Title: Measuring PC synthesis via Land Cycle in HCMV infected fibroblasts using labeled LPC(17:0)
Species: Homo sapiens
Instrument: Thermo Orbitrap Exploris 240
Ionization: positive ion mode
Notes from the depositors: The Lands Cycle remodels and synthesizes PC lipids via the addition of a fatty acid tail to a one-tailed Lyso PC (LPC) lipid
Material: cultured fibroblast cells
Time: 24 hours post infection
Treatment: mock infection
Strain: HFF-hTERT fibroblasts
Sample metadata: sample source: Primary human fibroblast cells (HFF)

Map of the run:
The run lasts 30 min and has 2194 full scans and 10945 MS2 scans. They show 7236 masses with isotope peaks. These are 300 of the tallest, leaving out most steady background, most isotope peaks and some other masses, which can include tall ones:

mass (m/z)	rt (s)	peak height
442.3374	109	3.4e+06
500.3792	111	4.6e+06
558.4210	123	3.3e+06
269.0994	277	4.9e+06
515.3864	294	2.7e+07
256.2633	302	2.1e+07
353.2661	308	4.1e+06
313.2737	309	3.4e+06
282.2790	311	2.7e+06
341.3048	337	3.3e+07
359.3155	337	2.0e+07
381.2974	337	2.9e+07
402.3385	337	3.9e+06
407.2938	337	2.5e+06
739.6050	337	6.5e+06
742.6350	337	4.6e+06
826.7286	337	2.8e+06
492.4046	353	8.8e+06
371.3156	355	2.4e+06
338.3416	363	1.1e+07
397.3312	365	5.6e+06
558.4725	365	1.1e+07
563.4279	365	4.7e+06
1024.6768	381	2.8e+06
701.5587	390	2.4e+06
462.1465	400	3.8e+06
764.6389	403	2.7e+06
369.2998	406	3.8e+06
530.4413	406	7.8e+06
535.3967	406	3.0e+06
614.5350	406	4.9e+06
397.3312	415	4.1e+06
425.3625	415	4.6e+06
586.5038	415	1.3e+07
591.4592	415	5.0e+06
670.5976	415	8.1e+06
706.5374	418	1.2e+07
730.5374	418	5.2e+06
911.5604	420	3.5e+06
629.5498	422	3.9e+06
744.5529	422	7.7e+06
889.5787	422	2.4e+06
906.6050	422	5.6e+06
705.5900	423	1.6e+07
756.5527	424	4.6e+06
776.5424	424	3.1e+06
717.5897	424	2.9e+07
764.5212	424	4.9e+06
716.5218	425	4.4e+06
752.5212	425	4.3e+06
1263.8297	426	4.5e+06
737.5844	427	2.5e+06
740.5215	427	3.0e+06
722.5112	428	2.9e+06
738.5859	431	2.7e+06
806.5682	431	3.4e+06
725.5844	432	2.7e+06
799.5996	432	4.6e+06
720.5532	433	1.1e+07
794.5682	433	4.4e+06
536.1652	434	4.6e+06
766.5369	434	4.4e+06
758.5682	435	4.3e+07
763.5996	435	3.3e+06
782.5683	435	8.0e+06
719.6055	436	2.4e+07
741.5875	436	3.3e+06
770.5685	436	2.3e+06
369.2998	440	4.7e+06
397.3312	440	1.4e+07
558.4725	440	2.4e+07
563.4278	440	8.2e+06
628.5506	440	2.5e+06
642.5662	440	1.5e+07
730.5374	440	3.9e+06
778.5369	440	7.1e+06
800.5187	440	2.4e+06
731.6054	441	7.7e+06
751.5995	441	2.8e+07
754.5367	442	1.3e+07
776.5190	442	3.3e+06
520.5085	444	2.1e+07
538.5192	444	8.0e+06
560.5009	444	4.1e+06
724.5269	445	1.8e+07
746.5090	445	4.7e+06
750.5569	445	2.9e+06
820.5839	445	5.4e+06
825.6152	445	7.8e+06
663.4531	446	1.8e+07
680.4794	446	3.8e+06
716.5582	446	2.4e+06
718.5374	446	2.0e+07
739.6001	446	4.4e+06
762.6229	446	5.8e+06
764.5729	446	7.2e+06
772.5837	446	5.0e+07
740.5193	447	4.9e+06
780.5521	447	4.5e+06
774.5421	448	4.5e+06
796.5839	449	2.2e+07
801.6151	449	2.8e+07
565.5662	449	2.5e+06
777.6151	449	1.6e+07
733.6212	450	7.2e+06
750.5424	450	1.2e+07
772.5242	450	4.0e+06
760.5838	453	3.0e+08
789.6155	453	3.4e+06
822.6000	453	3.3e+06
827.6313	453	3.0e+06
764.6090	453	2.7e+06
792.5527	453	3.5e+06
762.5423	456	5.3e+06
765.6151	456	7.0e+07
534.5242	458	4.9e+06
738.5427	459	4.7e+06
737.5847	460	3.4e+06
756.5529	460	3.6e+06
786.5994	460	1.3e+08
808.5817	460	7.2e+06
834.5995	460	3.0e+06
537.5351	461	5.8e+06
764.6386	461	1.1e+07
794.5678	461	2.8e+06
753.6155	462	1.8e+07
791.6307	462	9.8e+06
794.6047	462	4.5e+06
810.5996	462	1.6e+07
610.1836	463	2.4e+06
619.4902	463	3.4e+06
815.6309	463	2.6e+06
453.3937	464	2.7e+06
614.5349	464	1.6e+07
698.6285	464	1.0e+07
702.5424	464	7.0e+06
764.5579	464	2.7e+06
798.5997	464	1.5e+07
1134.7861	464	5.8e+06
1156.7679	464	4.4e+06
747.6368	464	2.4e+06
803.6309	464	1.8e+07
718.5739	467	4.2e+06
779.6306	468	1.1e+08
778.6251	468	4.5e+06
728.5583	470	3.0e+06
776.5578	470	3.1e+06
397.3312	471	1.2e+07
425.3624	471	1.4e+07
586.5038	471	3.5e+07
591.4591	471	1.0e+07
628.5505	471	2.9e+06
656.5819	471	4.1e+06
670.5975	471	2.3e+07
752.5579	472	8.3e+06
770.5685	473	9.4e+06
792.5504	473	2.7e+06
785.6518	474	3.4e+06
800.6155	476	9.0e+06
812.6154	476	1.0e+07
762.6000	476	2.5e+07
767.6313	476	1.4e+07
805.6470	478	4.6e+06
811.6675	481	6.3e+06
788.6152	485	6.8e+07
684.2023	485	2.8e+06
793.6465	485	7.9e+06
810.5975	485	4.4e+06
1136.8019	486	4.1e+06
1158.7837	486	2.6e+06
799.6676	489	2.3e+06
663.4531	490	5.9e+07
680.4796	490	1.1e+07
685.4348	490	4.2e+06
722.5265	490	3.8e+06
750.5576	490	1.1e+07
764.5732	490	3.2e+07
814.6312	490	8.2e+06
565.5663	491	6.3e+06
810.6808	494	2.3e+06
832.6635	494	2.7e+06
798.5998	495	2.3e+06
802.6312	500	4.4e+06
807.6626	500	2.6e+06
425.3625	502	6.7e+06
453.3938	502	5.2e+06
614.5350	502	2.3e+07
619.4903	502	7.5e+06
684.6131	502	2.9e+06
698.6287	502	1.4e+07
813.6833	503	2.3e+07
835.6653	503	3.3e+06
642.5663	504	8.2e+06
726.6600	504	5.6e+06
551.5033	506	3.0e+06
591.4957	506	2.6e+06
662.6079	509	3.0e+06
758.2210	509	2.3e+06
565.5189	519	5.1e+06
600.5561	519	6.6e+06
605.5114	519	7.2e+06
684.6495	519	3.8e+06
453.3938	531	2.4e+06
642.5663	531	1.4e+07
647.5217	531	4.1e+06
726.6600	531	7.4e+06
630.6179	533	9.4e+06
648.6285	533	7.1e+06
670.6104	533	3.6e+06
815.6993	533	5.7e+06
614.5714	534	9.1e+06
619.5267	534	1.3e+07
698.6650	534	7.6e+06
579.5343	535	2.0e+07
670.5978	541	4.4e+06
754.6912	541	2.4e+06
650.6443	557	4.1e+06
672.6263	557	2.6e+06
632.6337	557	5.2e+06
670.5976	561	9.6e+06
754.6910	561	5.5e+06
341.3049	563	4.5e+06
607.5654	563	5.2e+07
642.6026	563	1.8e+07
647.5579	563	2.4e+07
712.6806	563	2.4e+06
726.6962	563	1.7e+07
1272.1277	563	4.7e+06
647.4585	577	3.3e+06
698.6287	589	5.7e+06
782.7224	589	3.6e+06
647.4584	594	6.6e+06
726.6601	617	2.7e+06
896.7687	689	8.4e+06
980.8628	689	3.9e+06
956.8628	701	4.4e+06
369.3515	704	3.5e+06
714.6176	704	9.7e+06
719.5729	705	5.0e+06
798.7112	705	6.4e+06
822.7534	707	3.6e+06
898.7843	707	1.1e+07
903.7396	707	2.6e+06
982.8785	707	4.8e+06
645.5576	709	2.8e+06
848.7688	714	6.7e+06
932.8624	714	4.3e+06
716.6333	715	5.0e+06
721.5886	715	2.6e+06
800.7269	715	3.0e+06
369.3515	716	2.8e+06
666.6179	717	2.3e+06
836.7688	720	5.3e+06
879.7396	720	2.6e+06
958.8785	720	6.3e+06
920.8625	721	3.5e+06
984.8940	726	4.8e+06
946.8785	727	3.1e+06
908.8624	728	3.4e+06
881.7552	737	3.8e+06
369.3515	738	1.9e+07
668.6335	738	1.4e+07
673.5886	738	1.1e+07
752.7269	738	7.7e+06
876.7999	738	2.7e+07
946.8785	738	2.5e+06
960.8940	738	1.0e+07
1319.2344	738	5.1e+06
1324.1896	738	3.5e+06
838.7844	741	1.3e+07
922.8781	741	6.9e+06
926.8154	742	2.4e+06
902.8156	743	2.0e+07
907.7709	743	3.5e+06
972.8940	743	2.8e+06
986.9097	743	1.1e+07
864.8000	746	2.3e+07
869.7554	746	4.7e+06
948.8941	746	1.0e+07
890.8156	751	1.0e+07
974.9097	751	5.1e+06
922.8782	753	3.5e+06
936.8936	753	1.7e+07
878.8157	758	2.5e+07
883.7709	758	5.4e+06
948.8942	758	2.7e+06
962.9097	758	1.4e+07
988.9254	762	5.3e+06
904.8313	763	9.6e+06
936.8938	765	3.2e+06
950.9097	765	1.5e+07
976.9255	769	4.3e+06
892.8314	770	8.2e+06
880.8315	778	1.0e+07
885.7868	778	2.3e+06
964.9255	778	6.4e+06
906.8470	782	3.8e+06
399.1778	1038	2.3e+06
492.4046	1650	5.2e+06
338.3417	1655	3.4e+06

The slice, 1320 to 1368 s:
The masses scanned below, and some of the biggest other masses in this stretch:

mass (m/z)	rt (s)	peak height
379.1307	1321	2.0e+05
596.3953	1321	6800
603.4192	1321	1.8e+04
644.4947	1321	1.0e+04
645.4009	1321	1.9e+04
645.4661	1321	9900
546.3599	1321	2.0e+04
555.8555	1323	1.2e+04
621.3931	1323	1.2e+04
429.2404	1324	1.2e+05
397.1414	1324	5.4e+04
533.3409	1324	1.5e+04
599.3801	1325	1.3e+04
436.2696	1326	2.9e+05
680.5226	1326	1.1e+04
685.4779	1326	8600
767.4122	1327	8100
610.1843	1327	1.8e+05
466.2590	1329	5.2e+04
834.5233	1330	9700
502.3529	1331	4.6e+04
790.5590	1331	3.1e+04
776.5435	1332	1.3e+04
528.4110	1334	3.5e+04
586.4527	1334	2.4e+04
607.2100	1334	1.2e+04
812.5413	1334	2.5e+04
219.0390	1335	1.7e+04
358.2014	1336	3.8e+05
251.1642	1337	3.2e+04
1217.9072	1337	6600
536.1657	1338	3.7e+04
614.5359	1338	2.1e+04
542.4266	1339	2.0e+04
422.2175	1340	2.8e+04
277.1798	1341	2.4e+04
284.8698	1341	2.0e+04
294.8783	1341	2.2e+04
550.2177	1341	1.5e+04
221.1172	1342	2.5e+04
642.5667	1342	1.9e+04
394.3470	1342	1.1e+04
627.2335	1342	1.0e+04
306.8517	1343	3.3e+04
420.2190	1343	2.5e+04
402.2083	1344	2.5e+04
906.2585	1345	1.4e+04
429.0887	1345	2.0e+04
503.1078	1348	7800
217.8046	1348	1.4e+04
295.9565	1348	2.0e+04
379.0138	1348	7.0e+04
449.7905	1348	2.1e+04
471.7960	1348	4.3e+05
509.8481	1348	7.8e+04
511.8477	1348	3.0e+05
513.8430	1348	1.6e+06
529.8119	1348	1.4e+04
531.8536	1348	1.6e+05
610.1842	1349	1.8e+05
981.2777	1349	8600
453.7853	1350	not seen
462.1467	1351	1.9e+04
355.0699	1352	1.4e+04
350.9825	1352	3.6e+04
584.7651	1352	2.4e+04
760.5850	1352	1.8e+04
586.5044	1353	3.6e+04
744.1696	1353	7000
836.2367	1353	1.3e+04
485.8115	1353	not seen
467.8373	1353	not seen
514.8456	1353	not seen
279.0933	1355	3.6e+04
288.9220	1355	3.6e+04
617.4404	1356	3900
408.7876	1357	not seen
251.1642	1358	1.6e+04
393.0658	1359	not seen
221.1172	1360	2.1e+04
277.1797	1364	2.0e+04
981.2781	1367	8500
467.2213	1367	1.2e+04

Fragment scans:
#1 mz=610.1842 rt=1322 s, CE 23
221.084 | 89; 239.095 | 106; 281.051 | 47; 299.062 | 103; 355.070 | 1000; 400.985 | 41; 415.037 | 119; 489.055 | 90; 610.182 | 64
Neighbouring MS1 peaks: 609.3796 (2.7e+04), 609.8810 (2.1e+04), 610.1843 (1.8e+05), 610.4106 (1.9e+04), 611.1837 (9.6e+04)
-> Reads as siloxane background ion. Estimated probability 0.95.

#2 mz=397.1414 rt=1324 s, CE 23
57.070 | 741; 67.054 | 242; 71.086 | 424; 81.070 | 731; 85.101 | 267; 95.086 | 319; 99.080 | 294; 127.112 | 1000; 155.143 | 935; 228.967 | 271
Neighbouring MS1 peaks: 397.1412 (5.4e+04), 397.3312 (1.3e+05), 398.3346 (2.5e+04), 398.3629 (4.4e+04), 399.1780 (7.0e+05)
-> Candidate ion formulas, none certain: C19H26O7P+ 0.34; C18H25N2O6S+ 0.11. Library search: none. The spectrum may be mixed.

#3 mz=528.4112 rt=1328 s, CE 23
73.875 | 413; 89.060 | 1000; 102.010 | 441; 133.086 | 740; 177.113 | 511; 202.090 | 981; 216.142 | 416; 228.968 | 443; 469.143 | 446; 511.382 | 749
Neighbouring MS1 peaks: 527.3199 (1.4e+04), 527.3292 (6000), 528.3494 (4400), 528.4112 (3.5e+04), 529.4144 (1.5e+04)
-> Ion formula probably C26H58NO9+. This scan alone may not settle the call.

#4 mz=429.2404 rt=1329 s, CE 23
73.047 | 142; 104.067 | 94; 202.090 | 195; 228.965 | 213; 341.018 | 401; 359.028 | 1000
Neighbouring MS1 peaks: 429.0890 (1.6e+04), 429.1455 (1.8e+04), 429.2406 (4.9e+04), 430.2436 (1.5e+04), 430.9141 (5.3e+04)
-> Reads as siloxane background ion. Estimated probability 0.95.

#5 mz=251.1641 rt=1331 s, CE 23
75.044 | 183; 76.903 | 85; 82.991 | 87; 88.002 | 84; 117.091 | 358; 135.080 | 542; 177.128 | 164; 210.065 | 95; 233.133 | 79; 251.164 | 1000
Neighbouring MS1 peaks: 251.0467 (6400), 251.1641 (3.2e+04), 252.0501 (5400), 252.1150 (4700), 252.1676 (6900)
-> The ion is C15H23O3+. Estimated probability 1.00.
Peak assignments:
251.164 = C15H23O3+ (precursor)
177.128 = C12H17O+ (loss of C3H6O2)
135.080 = C9H11O+
117.091 = C6H13O2+
75.044 = C3H7O2+

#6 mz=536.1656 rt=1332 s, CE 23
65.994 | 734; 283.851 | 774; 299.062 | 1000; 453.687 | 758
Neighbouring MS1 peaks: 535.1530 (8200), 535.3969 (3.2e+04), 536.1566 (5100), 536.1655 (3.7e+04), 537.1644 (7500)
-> Reads as siloxane background ion. This scan alone may not settle the call. Estimated probability 0.93.

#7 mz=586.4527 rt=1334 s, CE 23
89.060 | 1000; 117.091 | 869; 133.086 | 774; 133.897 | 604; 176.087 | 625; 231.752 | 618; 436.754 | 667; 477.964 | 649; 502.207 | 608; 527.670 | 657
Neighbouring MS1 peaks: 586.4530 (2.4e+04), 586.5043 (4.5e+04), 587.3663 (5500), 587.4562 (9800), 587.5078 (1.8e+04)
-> The ion is C29H64NO10+. This scan alone may not settle the call. Much of the strong signal is not assigned to this ion. The spectrum may be mixed.

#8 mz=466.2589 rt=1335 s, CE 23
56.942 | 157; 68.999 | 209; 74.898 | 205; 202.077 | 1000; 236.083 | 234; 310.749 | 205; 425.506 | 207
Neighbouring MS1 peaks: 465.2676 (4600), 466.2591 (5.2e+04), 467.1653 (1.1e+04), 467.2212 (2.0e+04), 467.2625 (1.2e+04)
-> Candidate ion formulas, none certain: C28H36NO5+ 0.20. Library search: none.

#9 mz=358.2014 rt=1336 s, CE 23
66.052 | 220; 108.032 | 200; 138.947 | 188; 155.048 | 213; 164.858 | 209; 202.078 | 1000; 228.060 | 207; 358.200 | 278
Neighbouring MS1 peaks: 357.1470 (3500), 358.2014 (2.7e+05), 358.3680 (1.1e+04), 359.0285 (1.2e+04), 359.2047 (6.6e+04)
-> The ion is C21H28NO4+. This scan alone may not settle the call.

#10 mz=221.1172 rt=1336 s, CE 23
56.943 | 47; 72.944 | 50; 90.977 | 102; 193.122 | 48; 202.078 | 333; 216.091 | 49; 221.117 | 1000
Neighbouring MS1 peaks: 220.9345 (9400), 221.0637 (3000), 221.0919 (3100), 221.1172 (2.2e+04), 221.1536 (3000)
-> Ion formula probably C13H17O3+. Possibly formed in the source.

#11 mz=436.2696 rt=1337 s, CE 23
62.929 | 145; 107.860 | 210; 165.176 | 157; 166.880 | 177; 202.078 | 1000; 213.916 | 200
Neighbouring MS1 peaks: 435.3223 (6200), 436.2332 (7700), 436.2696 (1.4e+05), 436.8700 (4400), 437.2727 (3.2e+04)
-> Ion formula probably C24H38NO6+. This ion alone may not settle the call. Estimated probability 0.52.
Peak assignments:
202.078 = C16H10+•

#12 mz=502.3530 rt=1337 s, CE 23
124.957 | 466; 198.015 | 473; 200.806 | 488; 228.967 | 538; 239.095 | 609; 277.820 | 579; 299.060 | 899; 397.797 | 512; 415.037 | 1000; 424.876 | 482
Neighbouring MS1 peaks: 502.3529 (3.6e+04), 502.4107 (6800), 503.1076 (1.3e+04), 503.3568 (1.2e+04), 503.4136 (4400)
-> Reads as siloxane background ion. This scan alone may not settle the call. Estimated probability 0.93.

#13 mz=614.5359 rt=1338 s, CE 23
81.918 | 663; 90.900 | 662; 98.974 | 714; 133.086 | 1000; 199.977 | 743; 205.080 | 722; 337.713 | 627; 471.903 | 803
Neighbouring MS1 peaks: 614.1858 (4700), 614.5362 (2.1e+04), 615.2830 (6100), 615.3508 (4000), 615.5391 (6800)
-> Reads as inorganic or metal-containing ion. Estimated probability 0.65.

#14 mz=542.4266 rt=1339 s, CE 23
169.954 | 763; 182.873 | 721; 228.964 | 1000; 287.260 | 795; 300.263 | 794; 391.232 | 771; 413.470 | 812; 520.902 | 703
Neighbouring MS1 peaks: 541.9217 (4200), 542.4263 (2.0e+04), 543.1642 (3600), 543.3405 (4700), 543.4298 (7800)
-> The ion is C27H60NO9+. This scan alone may not settle the call. Much of the strong signal is not assigned to this ion.

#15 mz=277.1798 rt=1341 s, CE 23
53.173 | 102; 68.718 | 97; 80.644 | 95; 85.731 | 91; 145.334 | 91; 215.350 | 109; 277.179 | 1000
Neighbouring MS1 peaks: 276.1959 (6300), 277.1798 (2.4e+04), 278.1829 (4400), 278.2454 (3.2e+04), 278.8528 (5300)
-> Ion formula probably C17H25O3+. This scan alone may not settle the call.

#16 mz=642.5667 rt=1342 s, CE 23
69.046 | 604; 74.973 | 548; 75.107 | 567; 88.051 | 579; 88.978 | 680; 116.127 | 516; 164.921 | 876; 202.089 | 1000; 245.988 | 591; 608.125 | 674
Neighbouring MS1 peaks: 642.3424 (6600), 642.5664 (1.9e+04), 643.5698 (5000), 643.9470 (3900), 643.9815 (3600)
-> The ion is C38H76NO6+. This scan alone may not settle the call. Much of the strong signal is not assigned to this ion.

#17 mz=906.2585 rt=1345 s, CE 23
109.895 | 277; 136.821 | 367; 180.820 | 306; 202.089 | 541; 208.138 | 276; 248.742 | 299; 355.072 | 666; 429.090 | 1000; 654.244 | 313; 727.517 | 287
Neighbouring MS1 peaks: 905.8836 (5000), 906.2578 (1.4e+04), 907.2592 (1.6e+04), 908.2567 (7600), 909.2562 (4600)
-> Reads as siloxane background ion. This scan alone may not settle the call. Estimated probability 0.93.

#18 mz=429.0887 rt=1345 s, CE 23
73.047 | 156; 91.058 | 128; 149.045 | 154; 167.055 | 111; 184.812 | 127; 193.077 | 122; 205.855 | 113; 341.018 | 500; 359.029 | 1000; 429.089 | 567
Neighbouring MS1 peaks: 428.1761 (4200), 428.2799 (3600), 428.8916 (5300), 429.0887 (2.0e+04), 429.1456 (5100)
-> Reads as siloxane background ion. Estimated probability 0.95.

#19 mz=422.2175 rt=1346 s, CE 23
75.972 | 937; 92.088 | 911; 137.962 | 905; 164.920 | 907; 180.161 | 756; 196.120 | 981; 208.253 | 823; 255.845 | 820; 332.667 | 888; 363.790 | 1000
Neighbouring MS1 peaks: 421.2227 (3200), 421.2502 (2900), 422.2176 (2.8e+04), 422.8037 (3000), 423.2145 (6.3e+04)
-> Ion formula probably C22H32NO7+. This scan alone may not settle the call. Much of the strong signal is not assigned to this ion.

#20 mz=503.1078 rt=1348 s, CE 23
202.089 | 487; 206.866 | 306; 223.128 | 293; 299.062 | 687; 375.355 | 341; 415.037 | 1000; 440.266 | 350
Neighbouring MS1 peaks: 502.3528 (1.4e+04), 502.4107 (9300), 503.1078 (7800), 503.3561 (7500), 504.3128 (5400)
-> Reads as siloxane background ion. This scan alone may not settle the call. Estimated probability 0.93. The spectrum may be mixed.

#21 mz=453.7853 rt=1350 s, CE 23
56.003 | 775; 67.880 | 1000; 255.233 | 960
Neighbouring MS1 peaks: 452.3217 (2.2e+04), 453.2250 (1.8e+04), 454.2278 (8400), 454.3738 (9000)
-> Reads as inorganic or metal-containing ion. This scan alone may not settle the call. Estimated probability 0.66.

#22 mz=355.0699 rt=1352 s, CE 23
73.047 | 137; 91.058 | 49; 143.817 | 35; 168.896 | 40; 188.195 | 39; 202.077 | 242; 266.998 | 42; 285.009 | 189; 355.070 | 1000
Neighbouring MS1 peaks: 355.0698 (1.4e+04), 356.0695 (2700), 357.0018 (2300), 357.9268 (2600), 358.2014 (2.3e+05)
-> Reads as siloxane background ion. Estimated probability 0.95.

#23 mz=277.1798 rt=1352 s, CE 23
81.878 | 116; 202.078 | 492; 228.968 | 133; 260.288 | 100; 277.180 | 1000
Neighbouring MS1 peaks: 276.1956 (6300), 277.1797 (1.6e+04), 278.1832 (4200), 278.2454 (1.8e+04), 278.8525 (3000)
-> Ion formula probably C17H25O3+. This scan alone may not settle the call.

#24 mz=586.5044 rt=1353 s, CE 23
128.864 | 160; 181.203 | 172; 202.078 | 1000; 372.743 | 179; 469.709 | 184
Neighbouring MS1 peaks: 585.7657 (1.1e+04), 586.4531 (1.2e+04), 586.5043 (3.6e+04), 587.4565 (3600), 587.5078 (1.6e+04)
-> The ion is C34H68NO6+. This scan alone may not settle the call.

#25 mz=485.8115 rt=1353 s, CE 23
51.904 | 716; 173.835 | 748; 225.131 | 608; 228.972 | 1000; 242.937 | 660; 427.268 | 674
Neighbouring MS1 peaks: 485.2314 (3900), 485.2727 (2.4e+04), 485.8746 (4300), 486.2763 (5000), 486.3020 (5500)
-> Reads as inorganic or metal-containing ion. Estimated probability 0.65.

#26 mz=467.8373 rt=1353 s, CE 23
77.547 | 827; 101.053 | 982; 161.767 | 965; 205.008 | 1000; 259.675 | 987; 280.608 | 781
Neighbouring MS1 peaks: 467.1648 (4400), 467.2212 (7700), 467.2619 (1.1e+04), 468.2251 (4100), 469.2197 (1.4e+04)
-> Reads as inorganic or metal-containing ion. This scan alone may not settle the call. Estimated probability 0.68.

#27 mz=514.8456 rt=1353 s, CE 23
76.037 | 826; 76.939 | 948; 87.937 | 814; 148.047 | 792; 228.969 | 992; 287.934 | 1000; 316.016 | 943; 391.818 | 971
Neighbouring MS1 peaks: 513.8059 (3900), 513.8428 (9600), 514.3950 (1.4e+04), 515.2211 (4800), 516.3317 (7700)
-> Reads as inorganic or metal-containing ion. Estimated probability 0.65.

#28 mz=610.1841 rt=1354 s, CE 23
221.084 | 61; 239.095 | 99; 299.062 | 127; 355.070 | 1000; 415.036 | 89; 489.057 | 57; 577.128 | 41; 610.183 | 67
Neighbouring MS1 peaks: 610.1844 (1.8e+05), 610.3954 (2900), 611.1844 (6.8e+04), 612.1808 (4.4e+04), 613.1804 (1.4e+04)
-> Reads as siloxane background ion. Estimated probability 0.95.

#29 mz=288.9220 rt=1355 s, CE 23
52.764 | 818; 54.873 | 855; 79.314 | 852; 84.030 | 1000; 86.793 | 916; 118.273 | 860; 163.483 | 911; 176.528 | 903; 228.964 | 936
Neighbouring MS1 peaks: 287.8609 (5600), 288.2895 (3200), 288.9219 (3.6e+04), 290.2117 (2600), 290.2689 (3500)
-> Reads as inorganic or metal-containing ion. This scan alone may not settle the call. Estimated probability 0.78.

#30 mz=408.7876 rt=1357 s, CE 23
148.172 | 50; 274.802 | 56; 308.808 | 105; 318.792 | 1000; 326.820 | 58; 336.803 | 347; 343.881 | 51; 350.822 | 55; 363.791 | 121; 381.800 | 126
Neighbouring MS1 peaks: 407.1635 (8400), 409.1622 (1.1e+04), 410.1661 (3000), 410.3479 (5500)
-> Reads as inorganic or metal-containing ion. Estimated probability 0.80.

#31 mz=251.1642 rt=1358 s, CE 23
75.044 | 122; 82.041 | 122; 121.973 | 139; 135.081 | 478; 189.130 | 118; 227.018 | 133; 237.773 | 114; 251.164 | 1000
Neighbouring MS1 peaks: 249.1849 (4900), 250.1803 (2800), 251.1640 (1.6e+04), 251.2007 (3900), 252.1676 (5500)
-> Ion formula probably C15H23O3+. Estimated probability 0.73.
Peak assignments:
251.164 = C15H23O3+ (precursor)
135.081 = C9H11O+
75.044 = C3H7O2+

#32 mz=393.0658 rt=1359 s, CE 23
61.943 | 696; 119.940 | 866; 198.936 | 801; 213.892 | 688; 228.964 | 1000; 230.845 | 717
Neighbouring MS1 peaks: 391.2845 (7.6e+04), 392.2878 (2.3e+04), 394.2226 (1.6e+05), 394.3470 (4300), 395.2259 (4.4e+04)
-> Reads as inorganic or metal-containing ion. Estimated probability 0.65.

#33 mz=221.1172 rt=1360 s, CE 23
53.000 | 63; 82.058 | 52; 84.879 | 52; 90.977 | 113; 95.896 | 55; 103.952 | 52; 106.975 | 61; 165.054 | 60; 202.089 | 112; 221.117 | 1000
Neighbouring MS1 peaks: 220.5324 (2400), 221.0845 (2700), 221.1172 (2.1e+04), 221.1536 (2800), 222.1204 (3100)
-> Ion formula probably C13H17O3+. Possibly formed in the source.

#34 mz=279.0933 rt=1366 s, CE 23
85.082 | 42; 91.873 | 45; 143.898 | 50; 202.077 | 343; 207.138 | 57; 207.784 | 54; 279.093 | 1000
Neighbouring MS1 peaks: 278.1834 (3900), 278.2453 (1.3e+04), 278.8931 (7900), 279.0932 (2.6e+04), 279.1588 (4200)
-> Candidate ion formulas, none certain: C19H16Cl+ 0.19. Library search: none.

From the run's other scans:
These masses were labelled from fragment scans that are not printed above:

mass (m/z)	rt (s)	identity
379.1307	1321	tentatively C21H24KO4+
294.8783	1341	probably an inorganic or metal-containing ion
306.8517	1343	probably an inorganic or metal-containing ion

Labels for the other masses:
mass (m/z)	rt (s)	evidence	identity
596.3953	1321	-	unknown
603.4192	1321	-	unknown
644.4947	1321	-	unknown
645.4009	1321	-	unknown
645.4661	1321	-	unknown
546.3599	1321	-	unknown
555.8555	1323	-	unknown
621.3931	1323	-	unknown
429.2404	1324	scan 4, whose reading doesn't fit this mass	unknown
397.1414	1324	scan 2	unknown
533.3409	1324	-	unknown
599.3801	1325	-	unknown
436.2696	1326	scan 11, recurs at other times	tentatively C24H38NO6+ (perhaps background, or a peak's tail)
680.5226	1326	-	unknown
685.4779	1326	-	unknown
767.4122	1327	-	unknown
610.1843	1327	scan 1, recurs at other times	probably a siloxane background ion (perhaps background, or a peak's tail)
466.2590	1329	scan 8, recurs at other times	unknown (perhaps background, or a peak's tail)
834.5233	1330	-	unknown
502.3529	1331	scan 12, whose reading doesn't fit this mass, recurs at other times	unknown (perhaps background, or a peak's tail)
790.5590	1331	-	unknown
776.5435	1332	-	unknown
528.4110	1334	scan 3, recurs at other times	tentatively C26H58NO9+ (perhaps background, or a peak's tail)
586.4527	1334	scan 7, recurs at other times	probably C29H64NO10+ (the spectrum may be mixed) (perhaps background, or a peak's tail)
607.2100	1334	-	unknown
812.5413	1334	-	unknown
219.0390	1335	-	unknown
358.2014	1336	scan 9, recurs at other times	probably C21H28NO4+ (perhaps background, or a peak's tail)
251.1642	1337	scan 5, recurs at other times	C15H23O3+ (perhaps background, or a peak's tail)
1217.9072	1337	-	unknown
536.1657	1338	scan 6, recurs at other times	probably a siloxane background ion (perhaps background, or a peak's tail)
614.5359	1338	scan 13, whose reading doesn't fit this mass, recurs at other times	unknown (perhaps background, or a peak's tail)
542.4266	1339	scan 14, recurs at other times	probably C27H60NO9+ (the spectrum may be mixed) (perhaps background, or a peak's tail)
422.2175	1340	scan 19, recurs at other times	tentatively C22H32NO7+ (the spectrum may be mixed) (perhaps background, or a peak's tail)
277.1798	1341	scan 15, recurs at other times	tentatively C17H25O3+ (perhaps background, or a peak's tail)
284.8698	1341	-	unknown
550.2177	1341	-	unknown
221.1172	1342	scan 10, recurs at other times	tentatively C13H17O3+ (perhaps background, or a peak's tail)
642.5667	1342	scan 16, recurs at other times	probably C38H76NO6+ (the spectrum may be mixed) (perhaps background, or a peak's tail)
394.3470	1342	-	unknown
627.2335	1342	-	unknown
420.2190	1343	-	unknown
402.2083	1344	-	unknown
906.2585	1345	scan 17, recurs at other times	probably a siloxane background ion (perhaps background, or a peak's tail)
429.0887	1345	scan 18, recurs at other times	probably a siloxane background ion (perhaps background, or a peak's tail)
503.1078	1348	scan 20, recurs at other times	probably a siloxane background ion (perhaps background, or a peak's tail)
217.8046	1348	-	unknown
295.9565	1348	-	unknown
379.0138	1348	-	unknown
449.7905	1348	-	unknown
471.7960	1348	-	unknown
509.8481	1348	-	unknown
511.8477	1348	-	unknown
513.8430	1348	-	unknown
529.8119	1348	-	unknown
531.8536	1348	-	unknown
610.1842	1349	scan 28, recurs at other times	probably a siloxane background ion (perhaps background, or a peak's tail)
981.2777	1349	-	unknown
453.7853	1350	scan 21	probably an inorganic or metal-containing ion (not in the survey scan, so doubtful)
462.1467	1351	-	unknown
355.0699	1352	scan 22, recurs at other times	probably a siloxane background ion (perhaps background, or a peak's tail)
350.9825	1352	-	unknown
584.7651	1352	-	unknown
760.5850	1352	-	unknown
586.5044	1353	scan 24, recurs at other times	probably C34H68NO6+ (perhaps background, or a peak's tail)
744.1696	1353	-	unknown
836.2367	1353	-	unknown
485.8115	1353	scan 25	probably an inorganic or metal-containing ion (not in the survey scan, so doubtful)
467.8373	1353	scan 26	probably an inorganic or metal-containing ion (not in the survey scan, so doubtful)
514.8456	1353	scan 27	probably an inorganic or metal-containing ion (not in the survey scan, so doubtful)
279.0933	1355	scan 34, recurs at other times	unknown (perhaps background, or a peak's tail)
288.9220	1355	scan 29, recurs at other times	probably an inorganic or metal-containing ion (perhaps background, or a peak's tail)
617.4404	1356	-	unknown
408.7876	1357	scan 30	probably an inorganic or metal-containing ion (not in the survey scan, so doubtful)
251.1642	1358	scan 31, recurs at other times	tentatively C15H23O3+ (perhaps background, or a peak's tail)
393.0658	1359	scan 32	probably an inorganic or metal-containing ion (not in the survey scan, so doubtful)
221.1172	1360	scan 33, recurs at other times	tentatively C13H17O3+ (perhaps background, or a peak's tail)
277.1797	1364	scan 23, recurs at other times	tentatively C17H25O3+ (perhaps background, or a peak's tail)
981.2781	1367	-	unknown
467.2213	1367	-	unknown